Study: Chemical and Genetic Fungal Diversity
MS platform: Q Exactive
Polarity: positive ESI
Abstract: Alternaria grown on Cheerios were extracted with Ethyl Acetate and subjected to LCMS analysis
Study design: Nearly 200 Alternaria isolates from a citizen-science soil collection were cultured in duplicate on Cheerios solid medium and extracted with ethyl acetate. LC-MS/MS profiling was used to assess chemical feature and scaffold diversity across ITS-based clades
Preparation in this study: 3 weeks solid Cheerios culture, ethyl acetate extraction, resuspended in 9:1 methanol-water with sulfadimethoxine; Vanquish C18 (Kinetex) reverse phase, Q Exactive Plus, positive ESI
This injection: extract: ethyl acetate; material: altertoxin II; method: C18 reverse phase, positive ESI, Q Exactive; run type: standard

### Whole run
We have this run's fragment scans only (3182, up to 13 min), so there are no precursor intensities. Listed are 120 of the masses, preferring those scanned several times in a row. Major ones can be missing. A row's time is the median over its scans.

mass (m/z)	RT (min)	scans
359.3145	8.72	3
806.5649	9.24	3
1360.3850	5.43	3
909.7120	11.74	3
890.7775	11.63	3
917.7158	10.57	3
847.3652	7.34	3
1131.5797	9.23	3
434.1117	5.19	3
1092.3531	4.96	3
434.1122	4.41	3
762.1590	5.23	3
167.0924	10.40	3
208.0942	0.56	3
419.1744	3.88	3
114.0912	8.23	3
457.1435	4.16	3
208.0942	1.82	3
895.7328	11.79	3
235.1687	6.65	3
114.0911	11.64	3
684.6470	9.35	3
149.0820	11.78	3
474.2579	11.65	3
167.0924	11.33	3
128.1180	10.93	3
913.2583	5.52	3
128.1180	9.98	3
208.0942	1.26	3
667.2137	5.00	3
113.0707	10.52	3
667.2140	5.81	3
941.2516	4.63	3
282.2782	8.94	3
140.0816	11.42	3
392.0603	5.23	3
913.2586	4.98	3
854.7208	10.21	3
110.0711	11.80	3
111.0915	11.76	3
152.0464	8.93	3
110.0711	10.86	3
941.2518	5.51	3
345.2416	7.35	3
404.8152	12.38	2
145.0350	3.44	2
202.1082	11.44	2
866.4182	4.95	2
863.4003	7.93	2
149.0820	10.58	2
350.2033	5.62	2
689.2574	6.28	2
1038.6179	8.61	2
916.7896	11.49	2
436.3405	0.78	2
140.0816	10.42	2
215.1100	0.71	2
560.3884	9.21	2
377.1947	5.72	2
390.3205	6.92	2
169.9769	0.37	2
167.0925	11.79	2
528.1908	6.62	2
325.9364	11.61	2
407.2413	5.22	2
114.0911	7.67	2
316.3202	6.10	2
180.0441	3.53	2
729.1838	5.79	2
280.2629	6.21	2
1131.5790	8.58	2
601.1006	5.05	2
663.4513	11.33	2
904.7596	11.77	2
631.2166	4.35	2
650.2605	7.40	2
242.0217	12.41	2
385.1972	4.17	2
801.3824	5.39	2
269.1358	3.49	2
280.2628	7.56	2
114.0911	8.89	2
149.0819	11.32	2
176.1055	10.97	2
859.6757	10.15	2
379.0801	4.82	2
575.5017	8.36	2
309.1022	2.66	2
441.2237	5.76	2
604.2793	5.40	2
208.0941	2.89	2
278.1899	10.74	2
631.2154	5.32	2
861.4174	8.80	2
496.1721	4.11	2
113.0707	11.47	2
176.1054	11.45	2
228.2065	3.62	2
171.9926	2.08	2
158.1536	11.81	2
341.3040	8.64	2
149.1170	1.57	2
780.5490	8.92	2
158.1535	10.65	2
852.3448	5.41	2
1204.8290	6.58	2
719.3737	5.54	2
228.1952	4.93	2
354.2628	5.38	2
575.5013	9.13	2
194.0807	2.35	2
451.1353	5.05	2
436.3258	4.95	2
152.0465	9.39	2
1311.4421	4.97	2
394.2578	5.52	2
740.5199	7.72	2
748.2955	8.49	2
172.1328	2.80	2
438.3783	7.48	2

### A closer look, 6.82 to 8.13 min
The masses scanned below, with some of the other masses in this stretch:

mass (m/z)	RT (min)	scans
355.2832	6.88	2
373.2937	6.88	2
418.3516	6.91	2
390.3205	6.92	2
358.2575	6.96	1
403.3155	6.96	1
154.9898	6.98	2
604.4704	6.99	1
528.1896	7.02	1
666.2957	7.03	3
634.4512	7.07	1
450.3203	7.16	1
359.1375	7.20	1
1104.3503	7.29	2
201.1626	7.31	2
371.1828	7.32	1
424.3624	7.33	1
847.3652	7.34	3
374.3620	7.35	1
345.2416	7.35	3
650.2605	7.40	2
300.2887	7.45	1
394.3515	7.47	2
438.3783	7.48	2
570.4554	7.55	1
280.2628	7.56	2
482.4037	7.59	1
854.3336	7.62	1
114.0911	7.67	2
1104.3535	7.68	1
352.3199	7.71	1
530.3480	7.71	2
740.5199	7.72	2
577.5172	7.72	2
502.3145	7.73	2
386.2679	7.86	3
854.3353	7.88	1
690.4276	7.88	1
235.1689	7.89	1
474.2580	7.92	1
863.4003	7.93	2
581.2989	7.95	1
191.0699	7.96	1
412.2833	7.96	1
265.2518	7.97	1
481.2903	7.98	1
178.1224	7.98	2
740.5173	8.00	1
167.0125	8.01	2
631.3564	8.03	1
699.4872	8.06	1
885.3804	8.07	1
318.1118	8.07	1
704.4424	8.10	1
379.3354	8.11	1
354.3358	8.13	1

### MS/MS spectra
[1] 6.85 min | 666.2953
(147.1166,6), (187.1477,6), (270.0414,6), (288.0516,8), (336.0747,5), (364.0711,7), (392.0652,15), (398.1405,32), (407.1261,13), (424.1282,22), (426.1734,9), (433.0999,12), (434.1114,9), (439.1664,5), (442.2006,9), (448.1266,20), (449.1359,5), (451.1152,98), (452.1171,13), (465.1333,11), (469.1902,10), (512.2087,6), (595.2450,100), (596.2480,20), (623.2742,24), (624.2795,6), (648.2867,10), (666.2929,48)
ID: Small ions: 147.1166 C11H15+.

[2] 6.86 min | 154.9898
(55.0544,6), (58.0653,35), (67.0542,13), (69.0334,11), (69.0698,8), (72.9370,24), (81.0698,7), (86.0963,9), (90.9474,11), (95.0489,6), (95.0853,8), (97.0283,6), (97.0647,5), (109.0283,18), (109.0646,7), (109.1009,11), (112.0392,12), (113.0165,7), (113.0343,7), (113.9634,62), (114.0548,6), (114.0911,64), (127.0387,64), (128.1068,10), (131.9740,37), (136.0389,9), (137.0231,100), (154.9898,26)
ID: Probably not a sample metabolite as such: iron adduct ion, FeC4H7N2O+. This scan alone may not settle the call.

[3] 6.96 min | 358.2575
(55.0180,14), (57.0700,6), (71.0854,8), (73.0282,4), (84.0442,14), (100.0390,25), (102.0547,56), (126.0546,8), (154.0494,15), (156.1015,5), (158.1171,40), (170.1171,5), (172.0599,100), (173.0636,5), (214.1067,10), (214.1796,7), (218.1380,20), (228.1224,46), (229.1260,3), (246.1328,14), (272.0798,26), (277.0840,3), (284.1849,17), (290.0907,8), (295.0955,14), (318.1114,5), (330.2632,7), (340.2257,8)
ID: Likely formula C19H35NO5 ([M+H]+, ion C19H36NO5+). Likely class: Carboxylic acids and derivatives.
Assigned peaks:
- 330.2632 C18H36NO4+ (loss of CO)
- 284.1849 C15H26NO4+ (loss of C4H10O)
- 246.1328 C11H20NO5+
- 228.1224 C11H18NO4+
- 218.1380 C10H20NO4+
- 214.1796 C12H24NO2+
- 214.1067 C10H16NO4+
- 172.0599 C7H10NO4+
- 170.1171 C9H16NO2+
- 158.1171 C8H16NO2+
- 156.1015 C8H14NO2+
- 154.0494 C7H8NO3+
- 126.0546 C6H8NO2+
- 102.0547 C4H8NO2+
- 100.0390 C4H6NO2+
- 84.0442 C4H6NO+
- 71.0854 C5H11+
- 57.0700 C4H9+
- 55.0180 C3H3O+

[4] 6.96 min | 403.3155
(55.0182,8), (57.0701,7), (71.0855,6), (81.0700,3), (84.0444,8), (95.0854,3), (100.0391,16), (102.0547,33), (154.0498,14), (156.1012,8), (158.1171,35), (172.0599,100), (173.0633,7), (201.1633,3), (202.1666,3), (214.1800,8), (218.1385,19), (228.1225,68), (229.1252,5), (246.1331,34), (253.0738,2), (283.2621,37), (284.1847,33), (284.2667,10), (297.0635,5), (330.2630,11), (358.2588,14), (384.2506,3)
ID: Precursor loses C2H7N to 358.2588. Small ions: 158.1171 C8H16NO2+, 156.1012 C8H14NO2+, 154.0498 C7H8NO3+, 102.0547 C4H8NO2+, 100.0391 C4H6NO2+, 84.0444 C4H6NO+, 71.0855 C5H11+, 57.0701 C4H9+, 55.0182 C3H3O+.

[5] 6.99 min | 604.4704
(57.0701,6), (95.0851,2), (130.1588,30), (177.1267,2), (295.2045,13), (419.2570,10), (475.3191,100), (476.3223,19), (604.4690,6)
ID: Ranked ion formulas (unconfirmed): C40H62NO3+ 0.72. Assuming C40H62NO3+: peaks explained: 475.3191 C32H43O3+, 419.2570 C28H35O3+, 295.2045 C21H27O+, 130.1588 C8H20N+, 57.0701 C4H9+.

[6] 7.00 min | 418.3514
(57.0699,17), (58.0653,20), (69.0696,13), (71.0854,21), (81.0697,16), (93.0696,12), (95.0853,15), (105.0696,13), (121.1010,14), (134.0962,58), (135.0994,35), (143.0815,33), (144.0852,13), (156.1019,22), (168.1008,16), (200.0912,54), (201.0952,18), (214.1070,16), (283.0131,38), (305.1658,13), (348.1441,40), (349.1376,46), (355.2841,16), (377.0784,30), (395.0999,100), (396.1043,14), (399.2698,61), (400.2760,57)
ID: Small ions: 156.1019 C8H14NO2+, 143.0815 C6H11N2O2+, 134.0962 C9H12N+, 121.1010 C9H13+, 105.0696 C8H9+, 95.0853 C7H11+, 93.0696 C7H9+, 81.0697 C6H9+, 71.0854 C5H11+, 69.0696 C5H9+, 58.0653 C3H8N+, 57.0699 C4H9+.

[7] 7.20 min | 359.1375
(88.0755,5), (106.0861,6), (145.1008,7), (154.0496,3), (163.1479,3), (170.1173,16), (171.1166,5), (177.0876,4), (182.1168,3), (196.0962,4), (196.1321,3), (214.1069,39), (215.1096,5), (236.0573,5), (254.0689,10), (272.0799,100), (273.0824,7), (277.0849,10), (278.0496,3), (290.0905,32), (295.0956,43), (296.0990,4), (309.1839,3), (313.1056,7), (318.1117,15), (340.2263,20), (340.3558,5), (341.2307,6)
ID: Small ions: 171.1166 C13H15+, 170.1173 C9H16NO2+, 145.1008 C11H13+, 106.0861 C4H12NO2+, 88.0755 C4H10NO+.

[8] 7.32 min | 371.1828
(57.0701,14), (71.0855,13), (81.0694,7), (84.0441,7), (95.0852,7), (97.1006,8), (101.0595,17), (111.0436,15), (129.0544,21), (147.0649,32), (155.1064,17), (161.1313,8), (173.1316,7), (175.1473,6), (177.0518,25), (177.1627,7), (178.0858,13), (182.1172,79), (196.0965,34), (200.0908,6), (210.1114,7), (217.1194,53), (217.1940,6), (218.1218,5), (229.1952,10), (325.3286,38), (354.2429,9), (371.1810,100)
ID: Small ions: 173.1316 C13H17+, 155.1064 C9H15O2+, 147.0649 C6H11O4+, 129.0544 C6H9O3+, 111.0436 C6H7O2+, 101.0595 C5H9O2+, 97.1006 C7H13+, 95.0852 C7H11+, 84.0441 C4H6NO+, 81.0694 C6H9+, 71.0855 C5H11+, 57.0701 C4H9+.

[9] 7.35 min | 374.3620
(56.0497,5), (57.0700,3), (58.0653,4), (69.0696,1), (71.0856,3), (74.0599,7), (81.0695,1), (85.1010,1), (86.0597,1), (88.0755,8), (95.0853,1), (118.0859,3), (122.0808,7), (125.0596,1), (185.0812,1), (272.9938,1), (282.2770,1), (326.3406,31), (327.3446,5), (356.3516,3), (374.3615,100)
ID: Tentatively N,N-bis(2-hydroxyethyl)octadecan-1-amine oxide, CCCCCCCCCCCCCCCCCC[N+]([O-])(CCO)CCO or a related isomer (C22H47NO3, [M+H]+).
Assigned peaks:
- 374.3615 precursor
- 356.3516 C22H46NO2+ (loss of H2O)
- 326.3406 C21H44NO+ (loss of CH4O2)
- 122.0808 C4H12NO3+
- 118.0859 C5H12NO2+
- 88.0755 C4H10NO+
- 74.0599 C3H8NO+
- 71.0856 C5H11+
- 58.0653 C3H8N+
- 57.0700 C4H9+
- 56.0497 C3H6N+

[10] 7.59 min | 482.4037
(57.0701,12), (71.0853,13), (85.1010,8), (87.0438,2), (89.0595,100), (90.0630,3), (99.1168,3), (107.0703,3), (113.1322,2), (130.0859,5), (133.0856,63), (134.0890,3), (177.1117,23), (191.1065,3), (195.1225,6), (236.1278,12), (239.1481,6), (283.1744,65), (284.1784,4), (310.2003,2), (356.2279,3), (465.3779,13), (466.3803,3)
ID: Likely formula C25H52O7 ([M+NH4]+, ion C25H56NO7+).
Assigned peaks:
- 465.3779 C25H53O7+ (loss of NH3)
- 283.1744 C12H27O7+
- 239.1481 C10H23O6+
- 195.1225 C8H19O5+
- 85.1010 C6H13+
- 71.0853 C5H11+
- 57.0701 C4H9+
Structure candidates for C25H52O7 [M+NH4]+, most likely first:
- CCCCCCCCCCCCCOCCOCCOCCOCCOCCOCCO (0.28)
- CCCCCCCCCCCC(C)OCCOCCOCCOCCOCCOCCO (in silico) (0.06)
- none of these (0.66)

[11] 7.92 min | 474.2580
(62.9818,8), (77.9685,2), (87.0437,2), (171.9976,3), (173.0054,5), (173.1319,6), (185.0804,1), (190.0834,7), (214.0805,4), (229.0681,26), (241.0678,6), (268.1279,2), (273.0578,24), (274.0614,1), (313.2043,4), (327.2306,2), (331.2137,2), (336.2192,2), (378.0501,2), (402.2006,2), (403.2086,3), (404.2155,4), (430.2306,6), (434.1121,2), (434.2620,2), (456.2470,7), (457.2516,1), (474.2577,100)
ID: Precursor loses H2O to 456.2470. Small ions: 173.1319 C13H17+, 87.0437 C4H7O2+.

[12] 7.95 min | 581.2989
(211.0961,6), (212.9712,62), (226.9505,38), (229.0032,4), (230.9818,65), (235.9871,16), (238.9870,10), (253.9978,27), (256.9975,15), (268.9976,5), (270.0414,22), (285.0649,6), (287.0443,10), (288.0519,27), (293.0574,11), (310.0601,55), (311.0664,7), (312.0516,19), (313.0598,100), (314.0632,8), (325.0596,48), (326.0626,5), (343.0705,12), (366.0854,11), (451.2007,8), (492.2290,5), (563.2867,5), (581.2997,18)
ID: Ranked ion formulas (unconfirmed): C27H51O9P2+ 0.64. If right, neutral C27H50O9P2, [M+H]+. Assuming C27H51O9P2+: assigned ions: 563.2867 C27H49O8P2+, 451.2007 C20H37O7P2+, 343.0705 C11H21O8P2+, 325.0596 C11H19O7P2+, 313.0598 C10H19O7P2+, 293.0574 C14H14O5P+, 287.0443 C8H17O7P2+, 285.0649 C9H19O6P2+, 268.9976 C7H11O7P2+, 256.9975 C6H11O7P2+, 238.9870 C6H9O6P2+, 230.9818 C4H9O7P2+, 226.9505 C4H5O7P2+, 212.9712 C4H7O6P2+, 211.0961 C11H15O4+.

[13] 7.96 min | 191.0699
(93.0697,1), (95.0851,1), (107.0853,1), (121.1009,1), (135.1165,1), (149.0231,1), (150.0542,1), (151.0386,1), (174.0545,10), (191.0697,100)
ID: Probably not a sample metabolite as such: calcium adduct ion, CaC5H15N2O3+.

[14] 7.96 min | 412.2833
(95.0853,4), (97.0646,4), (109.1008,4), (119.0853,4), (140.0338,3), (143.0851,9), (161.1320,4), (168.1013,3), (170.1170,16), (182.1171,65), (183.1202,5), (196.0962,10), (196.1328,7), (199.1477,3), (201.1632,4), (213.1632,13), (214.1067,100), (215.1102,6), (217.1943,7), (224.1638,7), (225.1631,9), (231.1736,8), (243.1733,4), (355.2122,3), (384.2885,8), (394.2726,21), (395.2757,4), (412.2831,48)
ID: Composition C26H38NO3+; not identified further.
Assigned peaks:
- 412.2831 precursor
- 394.2726 C26H36NO2+ (loss of H2O)
- 384.2885 C25H38NO2+ (loss of CO)
- 231.1736 C16H23O+
- 225.1631 C17H21+
- 224.1638 C13H22NO2+
- 217.1943 C16H25+
- 213.1632 C16H21+
- 201.1632 C15H21+
- 196.1328 C11H18NO2+
- 196.0962 C10H14NO3+
- 182.1171 C10H16NO2+
- 170.1170 C9H16NO2+
- 143.0851 C11H11+
- 97.0646 C6H9O+
- 95.0853 C7H11+

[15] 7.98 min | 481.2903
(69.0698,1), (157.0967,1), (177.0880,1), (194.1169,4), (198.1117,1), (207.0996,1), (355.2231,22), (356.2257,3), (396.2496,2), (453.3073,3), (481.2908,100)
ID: Likely formula C28H42O5 ([M+Na]+, ion C28H42NaO5+).
Assigned peaks:
- 481.2908 precursor
- 355.2231 C21H32NaO3+

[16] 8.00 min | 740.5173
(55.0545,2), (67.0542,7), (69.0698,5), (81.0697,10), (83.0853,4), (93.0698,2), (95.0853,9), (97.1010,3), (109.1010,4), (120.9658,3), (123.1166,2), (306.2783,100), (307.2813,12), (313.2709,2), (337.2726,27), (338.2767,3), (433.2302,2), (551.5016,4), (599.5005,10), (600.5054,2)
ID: Likely formula C41H74NO8P ([M+H]+, ion C41H75NO8P+).
Assigned peaks:
- 599.5005 C39H67O4+
- 551.5016 C35H67O4+
- 337.2726 C21H37O3+
- 306.2783 C20H36NO+
- 109.1010 C8H13+
- 95.0853 C7H11+
- 83.0853 C6H11+
- 81.0697 C6H9+
- 69.0698 C5H9+
- 67.0542 C5H7+

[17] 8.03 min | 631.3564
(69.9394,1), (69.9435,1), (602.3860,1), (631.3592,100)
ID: Composition C37H52NaO7+; not identified further. Another ion of the same compound would help confirm this.

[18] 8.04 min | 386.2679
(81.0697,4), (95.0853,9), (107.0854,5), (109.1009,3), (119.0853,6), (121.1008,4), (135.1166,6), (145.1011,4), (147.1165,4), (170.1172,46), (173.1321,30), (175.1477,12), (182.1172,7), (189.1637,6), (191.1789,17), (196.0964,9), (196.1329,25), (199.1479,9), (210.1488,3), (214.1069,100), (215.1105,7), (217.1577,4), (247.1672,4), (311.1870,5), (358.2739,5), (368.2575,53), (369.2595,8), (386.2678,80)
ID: Likely formula C24H35NO3 ([M+H]+, ion C24H36NO3+).
Assigned peaks:
- 386.2678 precursor
- 368.2575 C24H34NO2+ (loss of H2O)
- 358.2739 C23H36NO2+ (loss of CO)
- 199.1479 C15H19+
- 196.1329 C11H18NO2+
- 196.0964 C10H14NO3+
- 191.1789 C14H23+
- 189.1637 C14H21+
- 182.1172 C10H16NO2+
- 175.1477 C13H19+
- 173.1321 C13H17+
- 170.1172 C9H16NO2+
- 147.1165 C11H15+
- 145.1011 C11H13+
- 135.1166 C10H15+
- 121.1008 C9H13+
- 119.0853 C9H11+
- 107.0854 C8H11+
- 95.0853 C7H11+

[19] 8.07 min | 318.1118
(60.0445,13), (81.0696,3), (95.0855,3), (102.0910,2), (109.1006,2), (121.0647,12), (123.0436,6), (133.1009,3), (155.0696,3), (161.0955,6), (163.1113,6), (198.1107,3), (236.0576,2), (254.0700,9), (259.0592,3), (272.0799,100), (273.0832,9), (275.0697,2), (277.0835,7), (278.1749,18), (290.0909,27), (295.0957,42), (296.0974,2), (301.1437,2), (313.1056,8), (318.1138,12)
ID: Small ions: 163.1113 C11H15O+, 123.0436 C7H7O2+, 121.0647 C8H9O+, 60.0445 C2H6NO+.

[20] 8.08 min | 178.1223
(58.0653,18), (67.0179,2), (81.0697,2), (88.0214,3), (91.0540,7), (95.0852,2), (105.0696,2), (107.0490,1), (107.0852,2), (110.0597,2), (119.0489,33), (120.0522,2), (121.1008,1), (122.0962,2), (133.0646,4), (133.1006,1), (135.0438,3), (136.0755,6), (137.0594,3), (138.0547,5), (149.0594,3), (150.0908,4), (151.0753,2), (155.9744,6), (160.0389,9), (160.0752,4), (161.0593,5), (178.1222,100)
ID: Likely formula C11H15NO ([M+H]+, ion C11H16NO+).
Assigned peaks:
- 178.1222 precursor
- 150.0908 C9H12NO+ (loss of C2H4)
- 136.0755 C8H10NO+ (loss of C3H6)
- 133.0646 C9H9O+ (loss of C2H7N)
- 122.0962 C8H12N+ (loss of C3H4O)
- 121.1008 C9H13+ (loss of C2H3NO)
- 119.0489 C8H7O+ (loss of C3H9N)
- 110.0597 C6H8NO+ (loss of C5H8)
- 107.0852 C8H11+ (loss of C3H5NO)
- 107.0490 C7H7O+ (loss of C4H9N)
- 105.0696 C8H9+ (loss of C3H7NO)
- 95.0852 C7H11+ (loss of C4H5NO)
- 91.0540 C7H7+ (loss of C4H9NO)
- 81.0697 C6H9+ (loss of C5H7NO)
- 67.0179 C4H3O+
- 58.0653 C3H8N+

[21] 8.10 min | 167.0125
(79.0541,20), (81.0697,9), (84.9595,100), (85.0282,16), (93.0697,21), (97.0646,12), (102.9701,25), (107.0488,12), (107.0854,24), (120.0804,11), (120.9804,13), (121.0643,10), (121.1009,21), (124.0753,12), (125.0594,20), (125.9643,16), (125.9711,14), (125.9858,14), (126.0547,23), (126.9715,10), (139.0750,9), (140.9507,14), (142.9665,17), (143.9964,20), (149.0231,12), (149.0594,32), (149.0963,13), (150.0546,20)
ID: Likely inorganic or metal-containing ion. This scan alone may not settle the call.

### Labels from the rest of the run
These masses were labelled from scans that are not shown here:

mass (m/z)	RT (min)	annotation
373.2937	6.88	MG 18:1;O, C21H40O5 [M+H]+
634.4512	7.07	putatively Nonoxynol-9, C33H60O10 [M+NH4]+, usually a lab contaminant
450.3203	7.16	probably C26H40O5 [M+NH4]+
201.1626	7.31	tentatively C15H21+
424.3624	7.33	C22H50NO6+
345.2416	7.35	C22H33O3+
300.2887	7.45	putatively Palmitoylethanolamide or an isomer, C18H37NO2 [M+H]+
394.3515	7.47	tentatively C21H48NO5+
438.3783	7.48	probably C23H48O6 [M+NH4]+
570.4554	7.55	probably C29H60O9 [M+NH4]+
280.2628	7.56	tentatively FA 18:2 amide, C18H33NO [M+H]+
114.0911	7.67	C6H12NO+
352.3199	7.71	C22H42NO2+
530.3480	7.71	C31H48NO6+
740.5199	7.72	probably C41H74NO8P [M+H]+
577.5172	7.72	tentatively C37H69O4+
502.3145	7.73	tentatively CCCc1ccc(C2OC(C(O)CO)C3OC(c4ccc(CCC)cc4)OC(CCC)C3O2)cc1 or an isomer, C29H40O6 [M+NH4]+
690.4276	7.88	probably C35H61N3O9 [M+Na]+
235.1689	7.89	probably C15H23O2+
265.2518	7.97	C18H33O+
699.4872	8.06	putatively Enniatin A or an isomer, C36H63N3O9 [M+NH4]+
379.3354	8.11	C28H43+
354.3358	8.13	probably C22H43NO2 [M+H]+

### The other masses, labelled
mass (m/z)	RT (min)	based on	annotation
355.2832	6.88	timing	probably [M+H-H2O]+ of the molecule that gives 373.2937 (MG 18:1;O)
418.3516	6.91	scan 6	unassigned
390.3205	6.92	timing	probably [M+NH4]+ of the molecule that gives 373.2937 (MG 18:1;O)
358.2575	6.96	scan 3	probably C19H35NO5 [M+H]+
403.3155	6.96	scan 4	unassigned
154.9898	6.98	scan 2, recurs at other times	probably an iron adduct ion (perhaps background, or a peak's tail)
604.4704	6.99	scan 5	unassigned
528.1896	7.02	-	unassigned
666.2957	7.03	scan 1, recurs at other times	unassigned (perhaps background, or a peak's tail)
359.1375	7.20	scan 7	unassigned
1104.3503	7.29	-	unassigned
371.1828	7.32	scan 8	unassigned
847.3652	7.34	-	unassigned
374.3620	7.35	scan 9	tentatively N,N-bis(2-hydroxyethyl)octadecan-1-amine oxide or an isomer, C22H47NO3 [M+H]+, usually a lab contaminant
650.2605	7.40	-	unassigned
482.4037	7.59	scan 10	probably C25H52O7 [M+NH4]+
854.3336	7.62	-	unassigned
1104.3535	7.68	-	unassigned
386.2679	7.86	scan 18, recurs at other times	probably C24H35NO3 [M+H]+ (perhaps background, or a peak's tail)
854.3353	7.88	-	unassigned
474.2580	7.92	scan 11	unassigned
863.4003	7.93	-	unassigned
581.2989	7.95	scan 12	unassigned
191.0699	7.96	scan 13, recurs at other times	probably a calcium adduct ion (perhaps background, or a peak's tail)
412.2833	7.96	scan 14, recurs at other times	C26H38NO3+ (perhaps background, or a peak's tail)
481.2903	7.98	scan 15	probably C28H42O5 [M+Na]+
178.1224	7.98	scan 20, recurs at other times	probably C11H15NO [M+H]+ (perhaps background, or a peak's tail)
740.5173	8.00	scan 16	probably C41H74NO8P [M+H]+
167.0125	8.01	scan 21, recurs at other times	probably an inorganic or metal-containing ion (perhaps background, or a peak's tail)
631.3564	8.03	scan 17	probably C37H52NaO7+
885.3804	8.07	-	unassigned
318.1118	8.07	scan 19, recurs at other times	unassigned (perhaps background, or a peak's tail)
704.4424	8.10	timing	probably [M+Na]+ of the molecule that gives 699.4872 (putatively Enniatin A or an isomer)

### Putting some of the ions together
- At 6.88 min, 3 masses probably come from one molecule, MG 18:1;O (C21H40O5): 373.2937 [M+H]+, 390.3205 [M+NH4]+ and 355.2832 [M+H-H2O]+.
- At 8.06 min, 2 masses probably come from one molecule, putatively Enniatin A or an isomer (C36H63N3O9): 699.4872 [M+NH4]+ and 704.4424 [M+Na]+.